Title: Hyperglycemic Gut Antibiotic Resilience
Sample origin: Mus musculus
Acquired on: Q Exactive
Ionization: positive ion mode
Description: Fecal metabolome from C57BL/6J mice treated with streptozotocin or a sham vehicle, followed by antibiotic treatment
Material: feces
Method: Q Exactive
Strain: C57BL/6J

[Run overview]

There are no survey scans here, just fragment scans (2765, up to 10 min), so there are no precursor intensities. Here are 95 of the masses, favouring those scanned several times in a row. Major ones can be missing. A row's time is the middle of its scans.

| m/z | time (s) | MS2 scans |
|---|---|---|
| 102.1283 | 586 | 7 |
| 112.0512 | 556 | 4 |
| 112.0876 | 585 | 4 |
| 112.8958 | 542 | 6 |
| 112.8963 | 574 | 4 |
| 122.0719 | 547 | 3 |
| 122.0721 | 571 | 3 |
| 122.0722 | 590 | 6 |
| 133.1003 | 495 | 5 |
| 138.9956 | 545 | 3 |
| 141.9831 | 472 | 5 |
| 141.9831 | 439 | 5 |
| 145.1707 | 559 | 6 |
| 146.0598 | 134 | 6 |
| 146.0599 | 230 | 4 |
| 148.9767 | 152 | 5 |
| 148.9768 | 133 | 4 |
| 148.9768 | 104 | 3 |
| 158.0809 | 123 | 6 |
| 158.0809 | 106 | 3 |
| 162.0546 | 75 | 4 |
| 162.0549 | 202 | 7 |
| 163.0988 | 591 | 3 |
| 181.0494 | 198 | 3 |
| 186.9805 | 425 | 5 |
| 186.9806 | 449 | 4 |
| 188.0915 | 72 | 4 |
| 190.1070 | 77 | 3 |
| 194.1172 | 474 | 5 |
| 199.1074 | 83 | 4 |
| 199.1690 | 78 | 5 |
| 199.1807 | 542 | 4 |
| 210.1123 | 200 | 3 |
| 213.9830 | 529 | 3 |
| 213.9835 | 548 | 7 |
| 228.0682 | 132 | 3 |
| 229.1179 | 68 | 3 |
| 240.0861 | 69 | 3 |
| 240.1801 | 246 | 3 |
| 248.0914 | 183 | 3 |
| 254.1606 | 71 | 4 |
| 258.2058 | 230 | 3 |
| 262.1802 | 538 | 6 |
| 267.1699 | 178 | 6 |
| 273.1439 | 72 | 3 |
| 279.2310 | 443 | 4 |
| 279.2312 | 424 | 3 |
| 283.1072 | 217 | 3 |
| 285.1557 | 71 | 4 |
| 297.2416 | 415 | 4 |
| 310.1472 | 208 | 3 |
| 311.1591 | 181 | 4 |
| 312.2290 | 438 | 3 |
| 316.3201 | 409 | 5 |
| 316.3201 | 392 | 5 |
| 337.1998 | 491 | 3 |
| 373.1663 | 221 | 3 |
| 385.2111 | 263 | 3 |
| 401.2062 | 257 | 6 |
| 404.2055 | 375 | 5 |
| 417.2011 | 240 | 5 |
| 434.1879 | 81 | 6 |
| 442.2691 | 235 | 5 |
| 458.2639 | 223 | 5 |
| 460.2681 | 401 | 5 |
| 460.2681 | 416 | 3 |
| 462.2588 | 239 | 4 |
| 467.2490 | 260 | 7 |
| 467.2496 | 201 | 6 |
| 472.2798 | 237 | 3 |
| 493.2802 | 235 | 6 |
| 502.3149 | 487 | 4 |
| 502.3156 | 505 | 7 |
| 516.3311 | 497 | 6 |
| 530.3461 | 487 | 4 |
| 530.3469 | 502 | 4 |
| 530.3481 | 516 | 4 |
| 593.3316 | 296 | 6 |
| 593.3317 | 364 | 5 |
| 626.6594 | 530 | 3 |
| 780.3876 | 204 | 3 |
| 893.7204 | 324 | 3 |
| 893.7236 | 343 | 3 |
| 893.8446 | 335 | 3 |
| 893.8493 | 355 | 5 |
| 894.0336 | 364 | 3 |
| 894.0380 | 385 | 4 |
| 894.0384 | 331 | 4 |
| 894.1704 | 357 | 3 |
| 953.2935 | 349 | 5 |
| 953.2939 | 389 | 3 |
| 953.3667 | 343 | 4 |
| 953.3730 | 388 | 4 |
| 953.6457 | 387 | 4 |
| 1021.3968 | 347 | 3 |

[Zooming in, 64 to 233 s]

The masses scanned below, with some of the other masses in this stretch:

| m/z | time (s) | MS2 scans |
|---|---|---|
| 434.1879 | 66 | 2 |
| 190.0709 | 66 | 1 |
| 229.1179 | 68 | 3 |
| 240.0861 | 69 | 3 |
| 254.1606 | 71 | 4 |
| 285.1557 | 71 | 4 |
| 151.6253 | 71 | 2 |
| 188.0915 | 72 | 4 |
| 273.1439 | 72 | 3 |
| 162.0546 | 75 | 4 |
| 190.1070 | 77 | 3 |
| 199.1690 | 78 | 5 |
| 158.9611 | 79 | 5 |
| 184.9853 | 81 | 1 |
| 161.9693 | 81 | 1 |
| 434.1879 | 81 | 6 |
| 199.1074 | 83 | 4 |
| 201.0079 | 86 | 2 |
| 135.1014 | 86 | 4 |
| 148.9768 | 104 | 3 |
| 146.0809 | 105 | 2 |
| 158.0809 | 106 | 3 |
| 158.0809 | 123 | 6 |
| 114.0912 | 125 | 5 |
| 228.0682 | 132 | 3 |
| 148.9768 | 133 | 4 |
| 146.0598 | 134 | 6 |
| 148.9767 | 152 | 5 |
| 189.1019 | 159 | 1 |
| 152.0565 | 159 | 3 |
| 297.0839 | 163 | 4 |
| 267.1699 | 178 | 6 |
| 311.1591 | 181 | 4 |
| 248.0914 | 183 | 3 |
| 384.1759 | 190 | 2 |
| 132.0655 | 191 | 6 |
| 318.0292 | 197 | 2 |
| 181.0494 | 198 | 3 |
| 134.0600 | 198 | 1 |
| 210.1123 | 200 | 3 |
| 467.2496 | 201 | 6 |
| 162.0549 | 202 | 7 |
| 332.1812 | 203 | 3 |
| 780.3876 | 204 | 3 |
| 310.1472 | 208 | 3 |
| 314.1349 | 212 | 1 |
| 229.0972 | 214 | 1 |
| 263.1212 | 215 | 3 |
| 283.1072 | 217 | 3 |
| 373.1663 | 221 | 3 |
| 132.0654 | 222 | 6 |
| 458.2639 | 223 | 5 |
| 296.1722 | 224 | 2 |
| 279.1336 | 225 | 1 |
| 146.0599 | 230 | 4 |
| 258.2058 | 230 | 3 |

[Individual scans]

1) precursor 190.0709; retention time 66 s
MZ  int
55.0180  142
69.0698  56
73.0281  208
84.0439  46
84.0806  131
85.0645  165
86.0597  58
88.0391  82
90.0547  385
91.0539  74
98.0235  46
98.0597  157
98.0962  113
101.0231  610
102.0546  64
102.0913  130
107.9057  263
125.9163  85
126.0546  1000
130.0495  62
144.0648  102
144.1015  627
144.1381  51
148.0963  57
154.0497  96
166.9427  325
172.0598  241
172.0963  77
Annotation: Tentatively 4-(1-carboxyethylamino)-4-oxobutanoic acid, CC(NC(=O)CCC(=O)O)C(=O)O (C7H11NO5, [M+H]+). Estimated probability 0.65. Likely class: Carboxylic acids and derivatives.
Peaks:
  172.0598: C7H10NO4+
  154.0497: C7H8NO3+
  144.0648: C6H10NO3+
  130.0495: C5H8NO3+
  126.0546: C6H8NO2+
  102.0913: C5H12NO+
  102.0546: C4H8NO2+
  101.0231: C4H5O3+
  98.0597: C5H8NO+
  98.0235: C4H4NO2+
  90.0547: C3H8NO2+
  88.0391: C3H6NO2+
  86.0597: C4H8NO+
  85.0645: C5H9O+
  84.0806: C5H10N+
  84.0439: C4H6NO+
  73.0281: C3H5O2+
  69.0698: C5H9+
  55.0180: C3H3O+
Ranked candidates for C7H11NO5 [M+H]+:
  65% 4-(1-carboxyethylamino)-4-oxobutanoic acid, CC(NC(=O)CCC(=O)O)C(=O)O
  35% none of these

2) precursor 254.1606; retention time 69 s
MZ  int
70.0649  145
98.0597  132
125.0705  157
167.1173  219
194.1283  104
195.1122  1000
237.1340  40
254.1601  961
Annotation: Tentatively Verpacamide A, NC(N)=NCCCC1NC(=O)C2CCCN2C1=O or a related isomer (C11H19N5O2, [M+H]+). Estimated probability 0.60. Likely class: Carboxylic acids and derivatives.
Peaks:
  254.1601: precursor
  195.1122: C10H15N2O2+
  194.1283: C10H16N3O+
  167.1173: C9H15N2O+
  125.0705: C6H9N2O+
  98.0597: C5H8NO+
  70.0649: C4H8N+

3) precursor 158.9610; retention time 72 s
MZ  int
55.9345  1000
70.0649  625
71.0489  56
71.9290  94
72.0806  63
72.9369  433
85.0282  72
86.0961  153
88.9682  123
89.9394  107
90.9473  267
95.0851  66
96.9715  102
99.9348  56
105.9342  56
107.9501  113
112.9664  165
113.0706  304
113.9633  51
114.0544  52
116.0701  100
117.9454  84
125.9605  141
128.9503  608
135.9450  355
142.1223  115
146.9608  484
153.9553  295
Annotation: Reads as inorganic or metal-containing ion. Estimated probability 0.80.

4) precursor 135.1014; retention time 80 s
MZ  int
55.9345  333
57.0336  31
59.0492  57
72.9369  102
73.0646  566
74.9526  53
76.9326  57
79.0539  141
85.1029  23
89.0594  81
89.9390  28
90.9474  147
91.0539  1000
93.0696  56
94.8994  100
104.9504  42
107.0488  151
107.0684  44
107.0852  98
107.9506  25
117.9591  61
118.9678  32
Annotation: Composition C6H15O3+; not identified further. Much of the strong signal is not assigned to this ion.

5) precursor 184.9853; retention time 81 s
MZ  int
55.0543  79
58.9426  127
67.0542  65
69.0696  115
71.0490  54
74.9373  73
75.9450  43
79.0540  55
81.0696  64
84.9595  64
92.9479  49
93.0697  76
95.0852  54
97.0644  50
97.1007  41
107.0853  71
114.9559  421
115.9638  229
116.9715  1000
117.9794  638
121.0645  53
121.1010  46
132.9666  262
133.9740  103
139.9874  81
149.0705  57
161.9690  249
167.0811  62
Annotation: Reads as inorganic or metal-containing ion. Estimated probability 0.80.

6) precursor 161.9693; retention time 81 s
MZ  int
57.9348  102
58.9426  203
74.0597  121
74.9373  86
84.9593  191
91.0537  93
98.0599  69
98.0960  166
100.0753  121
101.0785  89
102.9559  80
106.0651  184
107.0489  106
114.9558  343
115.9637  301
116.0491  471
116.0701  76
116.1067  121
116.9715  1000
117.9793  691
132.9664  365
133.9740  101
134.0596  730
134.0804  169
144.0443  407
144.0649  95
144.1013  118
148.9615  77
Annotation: Reads as inorganic or metal-containing ion. A better scan would help confirm this. Estimated probability 0.78.

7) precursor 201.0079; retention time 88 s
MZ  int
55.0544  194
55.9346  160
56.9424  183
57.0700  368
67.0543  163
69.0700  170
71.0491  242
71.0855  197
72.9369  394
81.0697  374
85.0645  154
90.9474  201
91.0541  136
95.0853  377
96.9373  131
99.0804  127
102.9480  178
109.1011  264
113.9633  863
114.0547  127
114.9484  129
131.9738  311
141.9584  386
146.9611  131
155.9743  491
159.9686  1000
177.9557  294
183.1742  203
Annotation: Reads as inorganic or metal-containing ion. Estimated probability 0.80.

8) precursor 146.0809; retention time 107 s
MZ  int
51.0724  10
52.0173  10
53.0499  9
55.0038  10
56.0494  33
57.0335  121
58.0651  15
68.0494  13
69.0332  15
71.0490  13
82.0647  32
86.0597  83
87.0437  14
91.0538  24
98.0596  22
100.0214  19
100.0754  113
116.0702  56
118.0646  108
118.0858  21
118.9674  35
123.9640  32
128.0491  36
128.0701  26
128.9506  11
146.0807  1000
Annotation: Likely formula C6H11NO3 ([M+H]+, ion C6H12NO3+). Estimated probability 0.77.
Peaks:
  146.0807: precursor
  128.0701: C6H10NO2+
  118.0858: C5H12NO2+
  116.0702: C5H10NO2+
  100.0754: C5H10NO+
  98.0596: C5H8NO+
  87.0437: C4H7O2+
  86.0597: C4H8NO+
  82.0647: C5H8N+
  71.0490: C4H7O+
  69.0332: C4H5O+
  68.0494: C4H6N+
  58.0651: C3H8N+
  57.0335: C3H5O+
  56.0494: C3H6N+
  52.0173: C3H2N+

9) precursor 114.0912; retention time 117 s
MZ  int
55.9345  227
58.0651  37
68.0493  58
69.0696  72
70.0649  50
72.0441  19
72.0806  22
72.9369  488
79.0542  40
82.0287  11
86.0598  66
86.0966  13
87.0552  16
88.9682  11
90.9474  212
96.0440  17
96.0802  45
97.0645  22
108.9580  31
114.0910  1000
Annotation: Likely formula C6H11NO ([M+H]+, ion C6H12NO+).

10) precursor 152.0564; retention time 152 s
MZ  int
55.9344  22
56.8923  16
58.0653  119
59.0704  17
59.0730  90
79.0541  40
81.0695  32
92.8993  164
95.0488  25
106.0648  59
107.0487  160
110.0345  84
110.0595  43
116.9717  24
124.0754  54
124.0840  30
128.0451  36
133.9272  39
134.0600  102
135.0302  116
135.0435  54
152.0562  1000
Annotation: Composition C5H6N5O+; not identified further.

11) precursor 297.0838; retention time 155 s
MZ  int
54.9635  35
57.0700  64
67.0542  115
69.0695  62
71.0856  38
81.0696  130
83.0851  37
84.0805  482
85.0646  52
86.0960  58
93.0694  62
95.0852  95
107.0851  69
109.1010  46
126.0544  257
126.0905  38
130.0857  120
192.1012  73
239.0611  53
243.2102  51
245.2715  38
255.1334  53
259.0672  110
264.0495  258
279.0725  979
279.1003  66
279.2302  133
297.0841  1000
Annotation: Flunixin, Cc1c(Nc2ncccc2C(=O)O)cccc1C(F)(F)F or a close isomer (C14H11F3N2O2, [M+H]+). Estimated probability 0.91. Likely class: Benzene and substituted derivatives.
Peaks:
  297.0841: precursor
  279.0725: C14H10F3N2O+
  264.0495: C13H7F3N2O+•
  239.0611: C11H9F2N2O2+
  126.0544: C6H8NO2+
  107.0851: C8H11+
  95.0852: C7H11+
  93.0694: C7H9+
  85.0646: C5H9O+
  84.0805: C5H10N+
  81.0696: C6H9+
  69.0695: C5H9+
  67.0542: C5H7+
  57.0700: C4H9+
Ranked candidates for C14H11F3N2O2 [M+H]+:
  49% Flunixin, Cc1c(Nc2ncccc2C(=O)O)cccc1C(F)(F)F
  51% none of these

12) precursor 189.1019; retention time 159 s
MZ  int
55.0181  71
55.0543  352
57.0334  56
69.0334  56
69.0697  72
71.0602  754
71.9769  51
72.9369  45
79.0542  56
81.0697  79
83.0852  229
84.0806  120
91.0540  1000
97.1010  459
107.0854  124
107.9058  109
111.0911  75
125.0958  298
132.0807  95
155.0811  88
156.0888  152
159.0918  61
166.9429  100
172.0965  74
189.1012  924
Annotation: Likely formula C11H12N2O ([M+H]+, ion C11H13N2O+). Estimated probability 0.76.
Peaks:
  189.1012: precursor
  159.0918: C10H11N2+
  132.0807: C9H10N+
  107.0854: C8H11+
  91.0540: C7H7+
  84.0806: C5H10N+
  81.0697: C6H9+
  79.0542: C6H7+
  71.0602: C3H7N2+
  69.0697: C5H9+
  69.0334: C4H5O+
  57.0334: C3H5O+
  55.0543: C4H7+
  55.0181: C3H3O+

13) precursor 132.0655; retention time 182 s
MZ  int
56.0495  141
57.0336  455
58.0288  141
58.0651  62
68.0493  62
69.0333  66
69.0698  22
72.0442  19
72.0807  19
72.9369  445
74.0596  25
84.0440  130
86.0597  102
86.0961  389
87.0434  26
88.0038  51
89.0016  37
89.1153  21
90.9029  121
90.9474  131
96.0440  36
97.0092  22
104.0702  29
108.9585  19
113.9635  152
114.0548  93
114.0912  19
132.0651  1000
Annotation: Likely formula C5H9NO3 ([M+H]+, ion C5H10NO3+).

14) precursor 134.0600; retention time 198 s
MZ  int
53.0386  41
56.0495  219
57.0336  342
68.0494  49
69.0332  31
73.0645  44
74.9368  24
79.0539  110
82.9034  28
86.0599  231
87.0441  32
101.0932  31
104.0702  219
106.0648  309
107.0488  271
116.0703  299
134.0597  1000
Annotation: Likely formula C8H7NO ([M+H]+, ion C8H8NO+). Estimated probability 0.87. Likely class: Indoles and derivatives.
Peaks:
  134.0597: precursor
  107.0488: C7H7O+
  106.0648: C7H8N+
  79.0539: C6H7+
  69.0332: C4H5O+
  68.0494: C4H6N+
  57.0336: C3H5O+
  53.0386: C4H5+
Ranked candidates for C8H7NO [M+H]+:
  3% 5-hydroxyindole, Oc1ccc2[nH]ccc2c1
  3% 4-Hydroxyindole, Oc1cccc2[nH]ccc12
  3% 6-Hydroxyindole, Oc1ccc2cc[nH]c2c1
  3% 2-Oxindole, O=C1Cc2ccccc2N1
  3% Mandelonitrile, N#CC(O)c1ccccc1
  85% none of these

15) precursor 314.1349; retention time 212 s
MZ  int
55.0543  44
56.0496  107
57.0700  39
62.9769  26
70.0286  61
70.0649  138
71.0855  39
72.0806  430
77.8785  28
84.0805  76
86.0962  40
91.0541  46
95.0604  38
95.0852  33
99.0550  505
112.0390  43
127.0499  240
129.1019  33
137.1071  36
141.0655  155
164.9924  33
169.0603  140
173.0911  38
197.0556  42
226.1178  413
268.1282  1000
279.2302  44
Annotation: Neutral losses: CH2O2 to 268.1282. Ranked ion formulas (unconfirmed): C13H20N3O6+, score 0.60. If right, neutral C13H19N3O6, [M+H]+. If C13H20N3O6+: fragments: 268.1282 C12H18N3O4+, 226.1178 C10H16N3O3+, 197.0556 C8H9N2O4+, 169.0603 C7H9N2O3+, 141.0655 C6H9N2O2+, 127.0499 C5H7N2O2+, 112.0390 C5H6NO2+, 99.0550 C4H7N2O+, 91.0541 C7H7+, 86.0962 C5H12N+, 84.0805 C5H10N+, 72.0806 C4H10N+, 70.0649 C4H8N+, 70.0286 C3H4NO+, 56.0496 C3H6N+, 55.0543 C4H7+.

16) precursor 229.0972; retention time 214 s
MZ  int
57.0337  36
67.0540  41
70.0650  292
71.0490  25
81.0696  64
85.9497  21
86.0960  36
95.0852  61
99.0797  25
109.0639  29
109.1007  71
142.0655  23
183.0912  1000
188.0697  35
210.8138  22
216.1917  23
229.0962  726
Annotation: Tentative composition C13H13N2O2+. Estimated probability 0.76.
Peaks:
  229.0962: precursor
  183.0912: C12H11N2+
  81.0696: C6H9+
  70.0650: C4H8N+
  67.0540: C5H7+
Ranked candidates for C13H12N2O2 [M+H]+:
  32% CC1=NC(C(=O)O)Cc2c1[nH]c1ccccc21
  68% none of these

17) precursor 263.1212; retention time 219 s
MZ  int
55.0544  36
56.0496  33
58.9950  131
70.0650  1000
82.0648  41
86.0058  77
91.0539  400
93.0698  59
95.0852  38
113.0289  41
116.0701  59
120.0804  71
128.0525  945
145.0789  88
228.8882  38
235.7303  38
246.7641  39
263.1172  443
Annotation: Likely formula C14H18N2OS ([M+H]+, ion C14H19N2OS+). Estimated probability 0.89. Likely class: Benzene and substituted derivatives.
Peaks:
  145.0789: C6H13N2S+
  128.0525: C6H10NS+
  120.0804: C8H10N+
  93.0698: C7H9+
  91.0539: C7H7+
  86.0058: C3H4NS+
  82.0648: C5H8N+
  70.0650: C4H8N+
  58.9950: C2H3S+
Ranked candidates for C14H18N2OS [M+H]+:
  6% 2-phenyl-N-(piperidine-1-carbothioyl)acetamide, O=C(Cc1ccccc1)NC(=S)N1CCCCC1
  4% CC(C)C1=NC(NC(=O)Cc2ccccc2)CS1 (in silico)
  90% none of these

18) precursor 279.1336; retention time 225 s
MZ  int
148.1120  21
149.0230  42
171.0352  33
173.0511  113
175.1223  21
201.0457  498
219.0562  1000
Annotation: Tentative composition C14H19N2O4+.

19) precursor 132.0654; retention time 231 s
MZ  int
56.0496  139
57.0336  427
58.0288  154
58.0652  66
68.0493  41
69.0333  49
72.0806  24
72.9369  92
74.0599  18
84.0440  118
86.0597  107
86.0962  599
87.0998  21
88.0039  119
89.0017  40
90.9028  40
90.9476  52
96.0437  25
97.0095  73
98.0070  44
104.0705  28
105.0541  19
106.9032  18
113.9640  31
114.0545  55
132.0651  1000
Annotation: Composition C5H10NO3+; not identified further. May be an in-source fragment. Estimated probability 0.97.
Peaks:
  132.0651: precursor
  114.0545: C5H8NO2+
  104.0705: C4H10NO2+
  96.0437: C5H6NO+
  86.0597: C4H8NO+
  84.0440: C4H6NO+
  69.0333: C4H5O+
  68.0493: C4H6N+
  58.0652: C3H8N+
  58.0288: C2H4NO+
  57.0336: C3H5O+
  56.0496: C3H6N+

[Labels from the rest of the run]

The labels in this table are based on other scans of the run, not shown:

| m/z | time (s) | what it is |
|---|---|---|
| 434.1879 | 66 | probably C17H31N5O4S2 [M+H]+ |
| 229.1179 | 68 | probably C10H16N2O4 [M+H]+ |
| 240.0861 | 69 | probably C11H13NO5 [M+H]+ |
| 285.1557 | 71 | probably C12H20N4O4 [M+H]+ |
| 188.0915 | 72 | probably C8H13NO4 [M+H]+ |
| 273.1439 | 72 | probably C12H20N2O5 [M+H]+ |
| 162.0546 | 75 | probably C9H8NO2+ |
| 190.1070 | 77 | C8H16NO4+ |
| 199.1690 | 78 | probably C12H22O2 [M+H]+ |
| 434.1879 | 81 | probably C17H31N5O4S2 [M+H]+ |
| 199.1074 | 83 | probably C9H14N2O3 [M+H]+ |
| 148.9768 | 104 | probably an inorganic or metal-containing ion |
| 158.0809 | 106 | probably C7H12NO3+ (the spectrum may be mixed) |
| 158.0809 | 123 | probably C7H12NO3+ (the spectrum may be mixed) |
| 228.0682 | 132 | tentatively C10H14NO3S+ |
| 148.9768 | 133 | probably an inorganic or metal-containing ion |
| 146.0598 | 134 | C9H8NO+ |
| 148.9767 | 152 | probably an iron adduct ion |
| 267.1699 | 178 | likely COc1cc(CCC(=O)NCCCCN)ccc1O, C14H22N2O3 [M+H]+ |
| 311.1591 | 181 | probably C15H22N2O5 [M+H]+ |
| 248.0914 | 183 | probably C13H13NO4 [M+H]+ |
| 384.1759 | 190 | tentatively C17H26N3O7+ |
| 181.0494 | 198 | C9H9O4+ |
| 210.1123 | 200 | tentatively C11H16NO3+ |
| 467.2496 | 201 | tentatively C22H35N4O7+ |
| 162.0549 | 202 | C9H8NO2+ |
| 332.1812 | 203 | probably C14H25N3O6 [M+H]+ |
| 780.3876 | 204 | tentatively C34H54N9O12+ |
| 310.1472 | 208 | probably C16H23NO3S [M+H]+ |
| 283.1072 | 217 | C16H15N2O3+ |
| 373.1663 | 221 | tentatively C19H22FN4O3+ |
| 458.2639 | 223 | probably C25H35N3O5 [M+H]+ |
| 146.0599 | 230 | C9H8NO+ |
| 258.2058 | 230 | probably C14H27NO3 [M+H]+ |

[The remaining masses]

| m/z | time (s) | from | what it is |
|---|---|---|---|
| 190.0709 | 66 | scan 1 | tentatively 4-(1-carboxyethylamino)-4-oxobutanoic acid, C7H11NO5 [M+H]+ |
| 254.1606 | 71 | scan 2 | tentatively Verpacamide A or an isomer, C11H19N5O2 [M+H]+ |
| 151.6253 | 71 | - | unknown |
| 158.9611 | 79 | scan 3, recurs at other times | probably an inorganic or metal-containing ion (perhaps background, or a peak's tail) |
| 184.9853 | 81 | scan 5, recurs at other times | probably an inorganic or metal-containing ion (perhaps background, or a peak's tail) |
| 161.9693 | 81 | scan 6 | probably an inorganic or metal-containing ion |
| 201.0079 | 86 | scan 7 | probably an inorganic or metal-containing ion |
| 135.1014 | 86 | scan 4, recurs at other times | probably C6H15O3+ (the spectrum may be mixed) (perhaps background, or a peak's tail) |
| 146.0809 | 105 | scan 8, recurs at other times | probably C6H11NO3 [M+H]+ (perhaps background, or a peak's tail) |
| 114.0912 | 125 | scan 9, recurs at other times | probably C6H11NO [M+H]+ (perhaps background, or a peak's tail) |
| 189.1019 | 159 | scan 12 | probably C11H12N2O [M+H]+ |
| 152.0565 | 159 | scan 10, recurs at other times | probably C5H6N5O+ (perhaps background, or a peak's tail) |
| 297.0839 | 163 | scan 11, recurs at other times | Flunixin or an isomer, C14H11F3N2O2 [M+H]+ (perhaps background, or a peak's tail) |
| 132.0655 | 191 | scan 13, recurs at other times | probably C5H9NO3 [M+H]+ (perhaps background, or a peak's tail) |
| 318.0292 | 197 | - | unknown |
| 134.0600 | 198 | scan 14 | probably C8H7NO [M+H]+ |
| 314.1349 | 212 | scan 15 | unknown |
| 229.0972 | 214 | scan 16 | tentatively C13H13N2O2+ |
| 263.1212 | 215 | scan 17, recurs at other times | probably C14H18N2OS [M+H]+ (perhaps background, or a peak's tail) |
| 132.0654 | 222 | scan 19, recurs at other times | C5H10NO3+ (perhaps background, or a peak's tail) |
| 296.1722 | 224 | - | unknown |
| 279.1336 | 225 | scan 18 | tentatively C14H19N2O4+ |